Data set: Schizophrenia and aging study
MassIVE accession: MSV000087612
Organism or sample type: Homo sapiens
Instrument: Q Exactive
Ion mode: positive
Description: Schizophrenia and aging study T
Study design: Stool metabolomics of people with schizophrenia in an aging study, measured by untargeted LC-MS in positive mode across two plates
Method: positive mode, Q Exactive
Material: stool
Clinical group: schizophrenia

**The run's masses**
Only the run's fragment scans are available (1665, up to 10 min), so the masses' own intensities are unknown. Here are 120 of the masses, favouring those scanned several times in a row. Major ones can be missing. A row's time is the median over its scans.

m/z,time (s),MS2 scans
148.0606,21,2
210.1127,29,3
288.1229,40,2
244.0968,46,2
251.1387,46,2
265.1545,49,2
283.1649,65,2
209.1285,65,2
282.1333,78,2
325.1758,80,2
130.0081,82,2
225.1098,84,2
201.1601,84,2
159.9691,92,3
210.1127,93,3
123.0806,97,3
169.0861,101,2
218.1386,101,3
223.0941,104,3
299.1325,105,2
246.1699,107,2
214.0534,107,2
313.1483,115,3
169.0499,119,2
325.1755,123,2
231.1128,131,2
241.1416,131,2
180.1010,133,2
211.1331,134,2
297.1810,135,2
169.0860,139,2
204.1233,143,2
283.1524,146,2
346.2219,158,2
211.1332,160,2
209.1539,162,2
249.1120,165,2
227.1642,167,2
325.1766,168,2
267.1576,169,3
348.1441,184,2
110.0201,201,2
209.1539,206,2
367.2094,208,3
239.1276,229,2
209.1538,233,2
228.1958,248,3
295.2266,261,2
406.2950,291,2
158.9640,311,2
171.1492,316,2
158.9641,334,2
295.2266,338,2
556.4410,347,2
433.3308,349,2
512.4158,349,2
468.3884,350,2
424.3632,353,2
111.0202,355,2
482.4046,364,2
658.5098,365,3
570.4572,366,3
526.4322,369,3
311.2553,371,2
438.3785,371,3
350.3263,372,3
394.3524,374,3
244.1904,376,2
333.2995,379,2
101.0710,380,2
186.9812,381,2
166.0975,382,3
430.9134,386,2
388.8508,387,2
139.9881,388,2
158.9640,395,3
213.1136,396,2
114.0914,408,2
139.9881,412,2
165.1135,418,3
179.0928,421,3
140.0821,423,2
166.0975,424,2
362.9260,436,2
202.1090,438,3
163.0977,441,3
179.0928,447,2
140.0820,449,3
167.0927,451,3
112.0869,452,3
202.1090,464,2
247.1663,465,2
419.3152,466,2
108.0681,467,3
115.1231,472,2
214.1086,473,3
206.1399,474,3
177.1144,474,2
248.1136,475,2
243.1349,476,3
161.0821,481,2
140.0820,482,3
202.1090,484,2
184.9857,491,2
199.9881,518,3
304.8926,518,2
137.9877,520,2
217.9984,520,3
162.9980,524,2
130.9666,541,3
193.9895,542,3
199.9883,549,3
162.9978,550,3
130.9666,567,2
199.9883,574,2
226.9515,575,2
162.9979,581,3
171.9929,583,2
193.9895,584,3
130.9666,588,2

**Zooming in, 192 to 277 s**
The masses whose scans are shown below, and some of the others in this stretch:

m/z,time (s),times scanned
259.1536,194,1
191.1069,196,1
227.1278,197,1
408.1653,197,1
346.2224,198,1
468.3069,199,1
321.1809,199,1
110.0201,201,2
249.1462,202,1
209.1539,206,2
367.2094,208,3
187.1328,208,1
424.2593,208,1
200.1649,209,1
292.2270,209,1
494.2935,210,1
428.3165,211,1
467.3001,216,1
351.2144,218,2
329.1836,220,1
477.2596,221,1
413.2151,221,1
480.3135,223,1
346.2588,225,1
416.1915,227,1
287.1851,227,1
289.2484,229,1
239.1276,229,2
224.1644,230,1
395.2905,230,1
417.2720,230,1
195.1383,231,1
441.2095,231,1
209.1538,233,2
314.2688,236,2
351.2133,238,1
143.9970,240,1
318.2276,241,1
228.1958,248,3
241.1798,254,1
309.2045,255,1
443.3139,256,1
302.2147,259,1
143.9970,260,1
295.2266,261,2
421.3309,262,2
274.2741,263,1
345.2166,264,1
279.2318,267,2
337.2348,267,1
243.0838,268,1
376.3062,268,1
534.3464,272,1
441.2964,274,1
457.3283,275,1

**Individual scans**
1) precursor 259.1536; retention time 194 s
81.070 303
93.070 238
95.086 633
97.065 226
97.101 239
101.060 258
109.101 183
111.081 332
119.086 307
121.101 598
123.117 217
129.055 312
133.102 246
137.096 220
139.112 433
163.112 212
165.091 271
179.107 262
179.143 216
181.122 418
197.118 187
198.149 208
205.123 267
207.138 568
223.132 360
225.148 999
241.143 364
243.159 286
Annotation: Ion C13H23O5+, likely [M+H]+ of C13H22O5; structure open. Confidence 0.76.
Annotated peaks:
- 241.143 C13H21O4+ (H2O lost)
- 223.132 C13H19O3+ (2 H2O lost)
- 205.123 C13H17O2+ (3 H2O lost)
- 197.118 C11H17O3+ (C2H6O2 lost)
- 181.122 C11H17O2+ (C2H6O3 lost)
- 179.143 C12H19O+ (CH4O4 lost)
- 179.107 C11H15O2+
- 165.091 C10H13O2+
- 163.112 C11H15O+
- 139.112 C9H15O+ (C4H8O4 lost)
- 137.096 C9H13O+ (C4H10O4 lost)
- 133.102 C10H13+
- 129.055 C6H9O3+ (C7H14O2 lost)
- 123.117 C9H15+ (C4H8O5 lost)
- 121.101 C9H13+ (C4H10O5 lost)
- 119.086 C9H11+
- 111.081 C7H11O+ (C6H12O4 lost)
- 109.101 C8H13+ (C5H10O5 lost)
- 101.060 C5H9O2+ (C8H14O3 lost)
- 97.101 C7H13+ (C6H10O5 lost)
- 97.065 C6H9O+ (C7H14O4 lost)
- 95.086 C7H11+ (C6H12O5 lost)
- 93.070 C7H9+ (C6H14O5 lost)
- 81.070 C6H9+ (C7H14O5 lost)
Possible structures for C13H22O5 [M+H]+ (probability):
- 0.09 10-(oxiran-2-ylmethoxy)-10-oxodecanoic acid, O=C(O)CCCCCCCCC(=O)OCC1CO1
- 0.03 O=C1CCCCCCCCC(=O)OCC(O)CO1 (in silico)
- 0.88 not listed

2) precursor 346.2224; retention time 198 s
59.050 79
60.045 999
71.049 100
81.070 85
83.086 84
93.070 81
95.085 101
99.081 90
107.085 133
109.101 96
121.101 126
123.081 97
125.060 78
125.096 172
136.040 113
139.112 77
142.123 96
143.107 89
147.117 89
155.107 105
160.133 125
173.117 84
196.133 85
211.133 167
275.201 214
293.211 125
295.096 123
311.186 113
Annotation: Best ion formula, uncertain: C17H32NO6+. A better scan would help confirm this. Confidence 0.80.
Annotated peaks:
- 311.186 C17H27O5+ (H2O + NH3 lost)
- 211.133 C12H19O3+ (C5H13NO3 lost)
- 196.133 C11H18NO2+ (C6H14O4 lost)
- 173.117 C9H17O3+ (C8H15NO3 lost)
- 160.133 C8H18NO2+ (C9H14O4 lost)
- 155.107 C9H15O2+ (C8H17NO4 lost)
- 147.117 C11H15+
- 143.107 C8H15O2+
- 139.112 C9H15O+
- 125.096 C8H13O+
- 125.060 C7H9O2+
- 123.081 C8H11O+
- 121.101 C9H13+
- 109.101 C8H13+
- 107.085 C8H11+
- 99.081 C6H11O+
- 95.085 C7H11+
- 93.070 C7H9+
- 83.086 C6H11+
- 81.070 C6H9+
- 71.049 C4H7O+
- 59.050 C3H7O+

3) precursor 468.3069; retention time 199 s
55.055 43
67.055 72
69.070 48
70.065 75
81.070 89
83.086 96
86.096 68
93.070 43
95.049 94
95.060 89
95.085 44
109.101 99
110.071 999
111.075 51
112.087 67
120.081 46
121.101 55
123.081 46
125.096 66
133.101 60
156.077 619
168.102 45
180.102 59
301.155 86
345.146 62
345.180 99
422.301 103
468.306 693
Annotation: Ion C24H42N3O6+, likely [M+H]+ of C24H41N3O6; structure open. Confidence 0.82. Likely class: Carboxylic acids and derivatives.
Annotated peaks:
- 468.306 C24H42N3O6+ (precursor)
- 422.301 C23H40N3O4+ (CH2O2 lost)
- 180.102 C10H14NO2+
- 168.102 C9H14NO2+
- 156.077 C6H10N3O2+
- 133.101 C10H13+
- 125.096 C8H13O+
- 123.081 C8H11O+
- 121.101 C9H13+
- 120.081 C8H10N+
- 112.087 C5H10N3+
- 110.071 C5H8N3+
- 109.101 C8H13+
- 95.085 C7H11+
- 95.060 C5H7N2+
- 95.049 C6H7O+
- 93.070 C7H9+
- 86.096 C5H12N+
- 83.086 C6H11+
- 81.070 C6H9+
- 70.065 C4H8N+
- 69.070 C5H9+
- 67.055 C5H7+
- 55.055 C4H7+
Possible structures for C24H41N3O6 [M+H]+ (probability):
- 0.11 CCCCCCCCC1OOC(CCCCCCCC(=O)NC(Cc2cnc[nH]2)C(=O)O)O1 (in silico)
- 0.89 not listed

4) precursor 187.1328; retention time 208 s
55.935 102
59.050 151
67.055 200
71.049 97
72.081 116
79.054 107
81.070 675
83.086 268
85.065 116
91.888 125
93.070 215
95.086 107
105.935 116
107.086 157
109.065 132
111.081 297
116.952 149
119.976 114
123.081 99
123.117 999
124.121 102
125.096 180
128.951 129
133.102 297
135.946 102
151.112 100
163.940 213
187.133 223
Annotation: Ion C10H19O3+, likely [M+H]+ of C10H18O3; structure open. Confidence 0.78.
Annotated peaks:
- 187.133 C10H19O3+ (precursor)
- 151.112 C10H15O+ (2 H2O lost)
- 133.102 C10H13+ (3 H2O lost)
- 125.096 C8H13O+ (C2H6O2 lost)
- 123.117 C9H15+ (CH2O2 + H2O lost)
- 123.081 C8H11O+
- 111.081 C7H11O+ (C3H8O2 lost)
- 109.065 C7H9O+
- 107.086 C8H11+
- 95.086 C7H11+ (C3H8O3 lost)
- 93.070 C7H9+
- 85.065 C5H9O+ (C5H10O2 lost)
- 83.086 C6H11+ (C4H8O3 lost)
- 81.070 C6H9+ (C4H10O3 lost)
- 79.054 C6H7+
- 71.049 C4H7O+ (C6H12O2 lost)
- 67.055 C5H7+ (C5H12O3 lost)
- 59.050 C3H7O+ (C7H12O2 lost)
Possible structures for C10H18O3 [M+H]+ (probability):
- 0.08 Epomediol, CC1(C)OC2(C)C(O)CC1CC2O
- 0.03 Cyclobutyrol, CCC(C(=O)O)C1(O)CCCCC1
- 0.89 not listed

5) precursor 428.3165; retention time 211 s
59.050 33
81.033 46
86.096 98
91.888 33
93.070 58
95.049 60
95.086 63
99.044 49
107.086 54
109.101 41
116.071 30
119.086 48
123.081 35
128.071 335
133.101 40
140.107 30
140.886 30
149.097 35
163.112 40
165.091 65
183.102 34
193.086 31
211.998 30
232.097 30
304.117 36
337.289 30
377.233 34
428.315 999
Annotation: Best ion formula, uncertain: C27H42NO3+. Confidence 0.59.
Annotated peaks:
- 428.315 C27H42NO3+ (precursor)
- 337.289 C25H37+ (C2H5NO3 lost)
- 232.097 C13H14NO3+ (C14H28 lost)
- 193.086 C11H13O3+
- 183.102 C10H15O3+
- 165.091 C10H13O2+
- 163.112 C11H15O+
- 149.097 C10H13O+
- 140.107 C8H14NO+
- 133.101 C10H13+
- 128.071 C6H10NO2+
- 123.081 C8H11O+
- 119.086 C9H11+
- 116.071 C5H10NO2+
- 109.101 C8H13+
- 107.086 C8H11+
- 99.044 C5H7O2+
- 95.086 C7H11+
- 95.049 C6H7O+
- 93.070 C7H9+
- 86.096 C5H12N+
- 81.033 C5H5O+
- 59.050 C3H7O+

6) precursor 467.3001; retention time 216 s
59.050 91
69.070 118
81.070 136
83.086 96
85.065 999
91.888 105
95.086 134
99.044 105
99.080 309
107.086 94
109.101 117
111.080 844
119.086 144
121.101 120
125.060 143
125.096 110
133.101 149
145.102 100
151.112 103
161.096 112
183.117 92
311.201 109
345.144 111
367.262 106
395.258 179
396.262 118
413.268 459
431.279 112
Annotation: Ion C26H43O7+, likely [M+H]+ of C26H42O7; structure open. Confidence 0.74.
Annotated peaks:
- 431.279 C26H39O5+ (2 H2O lost)
- 413.268 C26H37O4+ (3 H2O lost)
- 395.258 C26H35O3+
- 367.262 C25H35O2+
- 183.117 C14H15+
- 161.096 C11H13O+
- 151.112 C10H15O+
- 145.102 C11H13+
- 133.101 C10H13+
- 125.096 C8H13O+
- 125.060 C7H9O2+
- 121.101 C9H13+
- 119.086 C9H11+
- 111.080 C7H11O+
- 109.101 C8H13+
- 107.086 C8H11+
- 99.080 C6H11O+
- 99.044 C5H7O2+
- 95.086 C7H11+
- 85.065 C5H9O+
- 83.086 C6H11+
- 81.070 C6H9+
- 69.070 C5H9+
- 59.050 C3H7O+

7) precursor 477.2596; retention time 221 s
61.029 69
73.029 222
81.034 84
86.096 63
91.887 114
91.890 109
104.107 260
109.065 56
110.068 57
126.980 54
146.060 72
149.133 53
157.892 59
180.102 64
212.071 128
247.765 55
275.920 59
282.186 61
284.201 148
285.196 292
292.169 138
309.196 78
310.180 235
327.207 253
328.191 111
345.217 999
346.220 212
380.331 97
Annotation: Ion C25H37N2O7+, likely [M+H]+ of C25H36N2O7; structure open. Confidence 0.82.
Annotated peaks:
- 345.217 C20H29N2O3+ (C5H8O4 lost)
- 328.191 C20H26NO3+ (C5H11NO4 lost)
- 327.207 C20H27N2O2+ (C5H10O5 lost)
- 310.180 C20H24NO2+ (C5H13NO5 lost)
- 309.196 C20H25N2O+ (C5H12O6 lost)
- 285.196 C18H25N2O+ (C7H12O6 lost)
- 284.201 C19H26NO+ (C6H11NO6 lost)
- 282.186 C19H24NO+ (C6H13NO6 lost)
- 212.071 C13H10NO2+
- 180.102 C10H14NO2+
- 149.133 C11H17+
- 146.060 C9H8NO+
- 109.065 C7H9O+
- 104.107 C5H14NO+
- 86.096 C5H12N+
- 81.034 C5H5O+
- 73.029 C3H5O2+
- 61.029 C2H5O2+

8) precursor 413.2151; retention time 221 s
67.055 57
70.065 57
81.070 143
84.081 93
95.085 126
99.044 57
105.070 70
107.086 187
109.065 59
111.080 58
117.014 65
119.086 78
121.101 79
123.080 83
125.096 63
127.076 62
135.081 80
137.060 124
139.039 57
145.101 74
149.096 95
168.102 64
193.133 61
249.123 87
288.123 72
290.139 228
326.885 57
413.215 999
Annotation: Fragments with one fitting formula: 149.096 C10H13O+, 145.101 C11H13+, 139.039 C7H7O3+, 137.060 C8H9O2+, 135.081 C9H11O+, 127.076 C7H11O2+, 125.096 C8H13O+, 123.080 C8H11O+, 121.101 C9H13+, 119.086 C9H11+, 111.080 C7H11O+, 109.065 C7H9O+, 107.086 C8H11+, 105.070 C8H9+, 99.044 C5H7O2+, 95.085 C7H11+, 84.081 C5H10N+, 81.070 C6H9+, 70.065 C4H8N+, 67.055 C5H7+. Commonly read as 84.081 (lysine or pipecolate immonium), 70.065 (proline immonium), though other structures fit.

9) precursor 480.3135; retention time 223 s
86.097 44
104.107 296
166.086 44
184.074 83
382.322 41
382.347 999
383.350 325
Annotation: Ion C27H46NO4S+, likely [M+H]+ of C27H45NO4S; structure open. Confidence 0.73. Likely class: Steroids and steroid derivatives. A better scan would help confirm this.
Annotated peaks:
- 382.347 C27H44N+ (H2O4S lost)
- 166.086 C9H12NO2+
- 104.107 C5H14NO+
- 86.097 C5H12N+

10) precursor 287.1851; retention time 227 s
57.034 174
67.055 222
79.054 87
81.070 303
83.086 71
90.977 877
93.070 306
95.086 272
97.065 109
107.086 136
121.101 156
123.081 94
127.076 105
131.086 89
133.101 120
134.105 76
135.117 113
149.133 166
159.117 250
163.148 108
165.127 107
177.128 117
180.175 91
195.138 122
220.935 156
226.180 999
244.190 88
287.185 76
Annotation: Fragments with one fitting formula: 165.127 C11H17O+, 163.148 C12H19+, 149.133 C11H17+, 135.117 C10H15+, 131.086 C10H11+, 127.076 C7H11O2+, 123.081 C8H11O+, 121.101 C9H13+, 107.086 C8H11+, 97.065 C6H9O+, 95.086 C7H11+, 93.070 C7H9+, 83.086 C6H11+, 81.070 C6H9+, 79.054 C6H7+, 67.055 C5H7+, 57.034 C3H5O+.

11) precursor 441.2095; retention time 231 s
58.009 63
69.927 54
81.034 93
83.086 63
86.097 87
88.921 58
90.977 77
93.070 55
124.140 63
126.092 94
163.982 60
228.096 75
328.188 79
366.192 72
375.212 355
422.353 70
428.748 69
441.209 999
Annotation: Fragments with one fitting formula: 126.092 C7H12NO+, 93.070 C7H9+, 86.097 C5H12N+, 83.086 C6H11+, 81.034 C5H5O+. Commonly read as 86.097 (leucine or isoleucine immonium), though other structures fit.

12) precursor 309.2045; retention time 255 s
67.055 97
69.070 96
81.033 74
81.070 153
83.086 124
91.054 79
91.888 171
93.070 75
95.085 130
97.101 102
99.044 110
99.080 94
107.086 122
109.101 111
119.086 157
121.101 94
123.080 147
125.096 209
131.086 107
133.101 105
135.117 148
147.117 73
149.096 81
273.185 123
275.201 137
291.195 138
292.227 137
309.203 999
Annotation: Losses from the precursor: H2O to 291.195, 2 H2O to 273.185. Fragments with one fitting formula: 149.096 C10H13O+, 147.117 C11H15+, 135.117 C10H15+, 133.101 C10H13+, 131.086 C10H11+, 125.096 C8H13O+, 123.080 C8H11O+, 121.101 C9H13+, 119.086 C9H11+, 109.101 C8H13+, 107.086 C8H11+, 99.080 C6H11O+, 99.044 C5H7O2+, 97.101 C7H13+, 95.085 C7H11+, 93.070 C7H9+, 91.054 C7H7+, 83.086 C6H11+, 81.070 C6H9+, 81.033 C5H5O+, 69.070 C5H9+, 67.055 C5H7+. Commonly read as 91.054 (benzyl or tropylium), though other structures fit.

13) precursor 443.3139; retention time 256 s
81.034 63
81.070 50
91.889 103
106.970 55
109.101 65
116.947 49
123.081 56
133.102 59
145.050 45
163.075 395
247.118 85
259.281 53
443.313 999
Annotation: Fragments with one fitting formula: 145.050 C6H9O4+, 133.102 C10H13+, 123.081 C8H11O+, 109.101 C8H13+, 81.070 C6H9+, 81.034 C5H5O+. Candidate ion formulas, none certain: C28H43O4+, score 0.25.

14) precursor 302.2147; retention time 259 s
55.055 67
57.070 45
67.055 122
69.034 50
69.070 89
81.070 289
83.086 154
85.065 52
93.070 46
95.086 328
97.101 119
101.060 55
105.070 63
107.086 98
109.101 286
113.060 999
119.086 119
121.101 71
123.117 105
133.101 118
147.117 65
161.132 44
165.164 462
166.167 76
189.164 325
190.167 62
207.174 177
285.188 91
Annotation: Best ion formula, uncertain: C16H32NO2S+. This spectrum alone may not be enough to confirm it. Confidence 0.72.
Annotated peaks:
- 285.188 C16H29O2S+ (NH3 lost)
- 207.174 C14H23O+
- 189.164 C14H21+
- 165.164 C12H21+ (C4H11NO2S lost)
- 161.132 C12H17+
- 147.117 C11H15+
- 133.101 C10H13+
- 123.117 C9H15+ (C7H17NO2S lost)
- 121.101 C9H13+
- 119.086 C9H11+
- 113.060 C6H9O2+ (C10H23NS lost)
- 109.101 C8H13+ (C8H19NO2S lost)
- 107.086 C8H11+
- 105.070 C8H9+
- 101.060 C5H9O2+
- 97.101 C7H13+
- 95.086 C7H11+
- 93.070 C7H9+
- 85.065 C5H9O+
- 83.086 C6H11+
- 81.070 C6H9+
- 69.070 C5H9+
- 69.034 C4H5O+
- 67.055 C5H7+
- 57.070 C4H9+
- 55.055 C4H7+

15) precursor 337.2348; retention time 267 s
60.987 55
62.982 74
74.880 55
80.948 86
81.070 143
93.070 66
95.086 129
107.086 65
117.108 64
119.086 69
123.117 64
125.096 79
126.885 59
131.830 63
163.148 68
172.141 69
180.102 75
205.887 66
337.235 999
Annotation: Tentatively the lipid FA 18:1;O2 (C18H34O4, [M+Na]+). Another ion of the same compound would help confirm this. Confidence 0.70.
Annotated peaks:
- 337.235 C18H34NaO4+ (precursor)
- 163.148 C12H19+
- 125.096 C8H13O+
- 123.117 C9H15+
- 119.086 C9H11+
- 107.086 C8H11+
- 95.086 C7H11+
- 93.070 C7H9+
- 81.070 C6H9+

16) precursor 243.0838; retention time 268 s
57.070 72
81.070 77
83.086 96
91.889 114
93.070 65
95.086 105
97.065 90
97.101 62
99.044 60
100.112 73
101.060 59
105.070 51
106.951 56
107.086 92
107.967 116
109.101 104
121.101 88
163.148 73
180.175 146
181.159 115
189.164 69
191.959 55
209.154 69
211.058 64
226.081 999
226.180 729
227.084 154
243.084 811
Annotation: Fragments with one fitting formula: 105.070 C8H9+, 101.060 C5H9O2+, 99.044 C5H7O2+, 97.065 C6H9O+, 93.070 C7H9+, 83.086 C6H11+, 81.070 C6H9+, 57.070 C4H9+.

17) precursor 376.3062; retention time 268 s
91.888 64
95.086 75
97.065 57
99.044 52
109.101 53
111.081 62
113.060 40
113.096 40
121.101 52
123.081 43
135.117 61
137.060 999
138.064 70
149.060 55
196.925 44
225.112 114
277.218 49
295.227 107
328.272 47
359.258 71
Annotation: Ion C20H42NO5+, likely [M+NH4]+ of C20H38O5; structure open. A better scan would help confirm this. Confidence 0.85.
Annotated peaks:
- 295.227 C18H31O3+
- 149.060 C9H9O2+
- 137.060 C8H9O2+
- 135.117 C10H15+
- 123.081 C8H11O+
- 121.101 C9H13+
- 113.096 C7H13O+
- 113.060 C6H9O2+
- 111.081 C7H11O+
- 109.101 C8H13+
- 99.044 C5H7O2+
- 97.065 C6H9O+
- 95.086 C7H11+

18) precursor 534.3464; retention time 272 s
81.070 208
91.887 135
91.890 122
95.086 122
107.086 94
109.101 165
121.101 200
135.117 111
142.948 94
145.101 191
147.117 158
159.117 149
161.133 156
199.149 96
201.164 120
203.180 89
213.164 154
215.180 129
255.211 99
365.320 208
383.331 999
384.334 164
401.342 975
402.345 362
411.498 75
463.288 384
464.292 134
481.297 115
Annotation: Ion C27H52NO7S+, likely [M+NH4]+ of C27H48O7S; structure open.

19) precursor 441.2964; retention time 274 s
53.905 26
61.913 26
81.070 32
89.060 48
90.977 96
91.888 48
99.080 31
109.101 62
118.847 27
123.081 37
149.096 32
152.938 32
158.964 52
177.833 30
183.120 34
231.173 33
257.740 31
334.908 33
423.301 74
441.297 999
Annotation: Best ion formula, uncertain: C26H42NaO4+. Another ion of the same compound would help confirm this.

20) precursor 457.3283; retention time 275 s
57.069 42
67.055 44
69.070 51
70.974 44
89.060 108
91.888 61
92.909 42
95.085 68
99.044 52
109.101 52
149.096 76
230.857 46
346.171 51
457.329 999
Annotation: Best ion formula, uncertain: C27H46NaO4+. Another ion of the same compound would help confirm this. Confidence 0.57.
Annotated peaks:
- 457.329 C27H46NaO4+ (precursor)
- 149.096 C10H13O+
- 109.101 C8H13+
- 99.044 C5H7O2+
- 95.085 C7H11+
- 69.070 C5H9+
- 67.055 C5H7+
- 57.069 C4H9+

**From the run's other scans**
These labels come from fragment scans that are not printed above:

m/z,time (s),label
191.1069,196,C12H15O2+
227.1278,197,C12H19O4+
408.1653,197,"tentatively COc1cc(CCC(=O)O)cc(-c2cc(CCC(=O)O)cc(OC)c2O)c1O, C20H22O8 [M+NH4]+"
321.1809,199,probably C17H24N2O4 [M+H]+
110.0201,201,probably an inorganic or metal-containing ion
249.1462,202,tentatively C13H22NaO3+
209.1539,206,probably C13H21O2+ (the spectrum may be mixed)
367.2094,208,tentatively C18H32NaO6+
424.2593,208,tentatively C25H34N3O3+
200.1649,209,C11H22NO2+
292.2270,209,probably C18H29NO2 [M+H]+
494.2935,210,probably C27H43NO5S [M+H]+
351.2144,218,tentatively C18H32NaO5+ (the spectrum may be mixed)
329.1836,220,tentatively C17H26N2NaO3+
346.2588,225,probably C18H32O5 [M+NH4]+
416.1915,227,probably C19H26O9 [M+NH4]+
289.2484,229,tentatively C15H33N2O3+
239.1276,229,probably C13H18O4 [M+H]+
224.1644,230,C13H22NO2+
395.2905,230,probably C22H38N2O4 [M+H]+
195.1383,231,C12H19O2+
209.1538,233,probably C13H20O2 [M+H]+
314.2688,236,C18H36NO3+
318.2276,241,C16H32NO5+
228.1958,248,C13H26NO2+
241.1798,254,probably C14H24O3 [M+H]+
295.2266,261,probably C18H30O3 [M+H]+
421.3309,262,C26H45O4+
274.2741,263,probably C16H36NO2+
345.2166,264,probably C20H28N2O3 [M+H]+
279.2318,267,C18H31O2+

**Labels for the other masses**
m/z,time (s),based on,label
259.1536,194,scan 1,probably C13H22O5 [M+H]+
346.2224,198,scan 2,tentatively C17H32NO6+
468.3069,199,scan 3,probably C24H41N3O6 [M+H]+
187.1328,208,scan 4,probably C10H18O3 [M+H]+
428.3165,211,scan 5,tentatively C27H42NO3+
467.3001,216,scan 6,probably C26H42O7 [M+H]+
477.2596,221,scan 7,probably C25H36N2O7 [M+H]+
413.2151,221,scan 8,no label
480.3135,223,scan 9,probably C27H45NO4S [M+H]+
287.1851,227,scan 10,no label
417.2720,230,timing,probably [M+Na]+ of the molecule that gives 395.2905 (C22H38N2O4)
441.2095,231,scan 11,no label
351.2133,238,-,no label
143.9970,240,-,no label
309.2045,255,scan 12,no label
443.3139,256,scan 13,no label
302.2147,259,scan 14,tentatively C16H32NO2S+
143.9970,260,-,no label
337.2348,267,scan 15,"tentatively FA 18:1;O2, C18H34O4 [M+Na]+"
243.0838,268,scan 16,no label
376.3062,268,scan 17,probably C20H38O5 [M+NH4]+
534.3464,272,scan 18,probably C27H48O7S [M+NH4]+
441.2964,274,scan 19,tentatively C26H42NaO4+
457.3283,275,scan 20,tentatively C27H46NaO4+

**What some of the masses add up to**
- At 230 s, 2 masses probably come from one molecule, C22H38N2O4: 395.2905 [M+H]+ and 417.2720 [M+Na]+.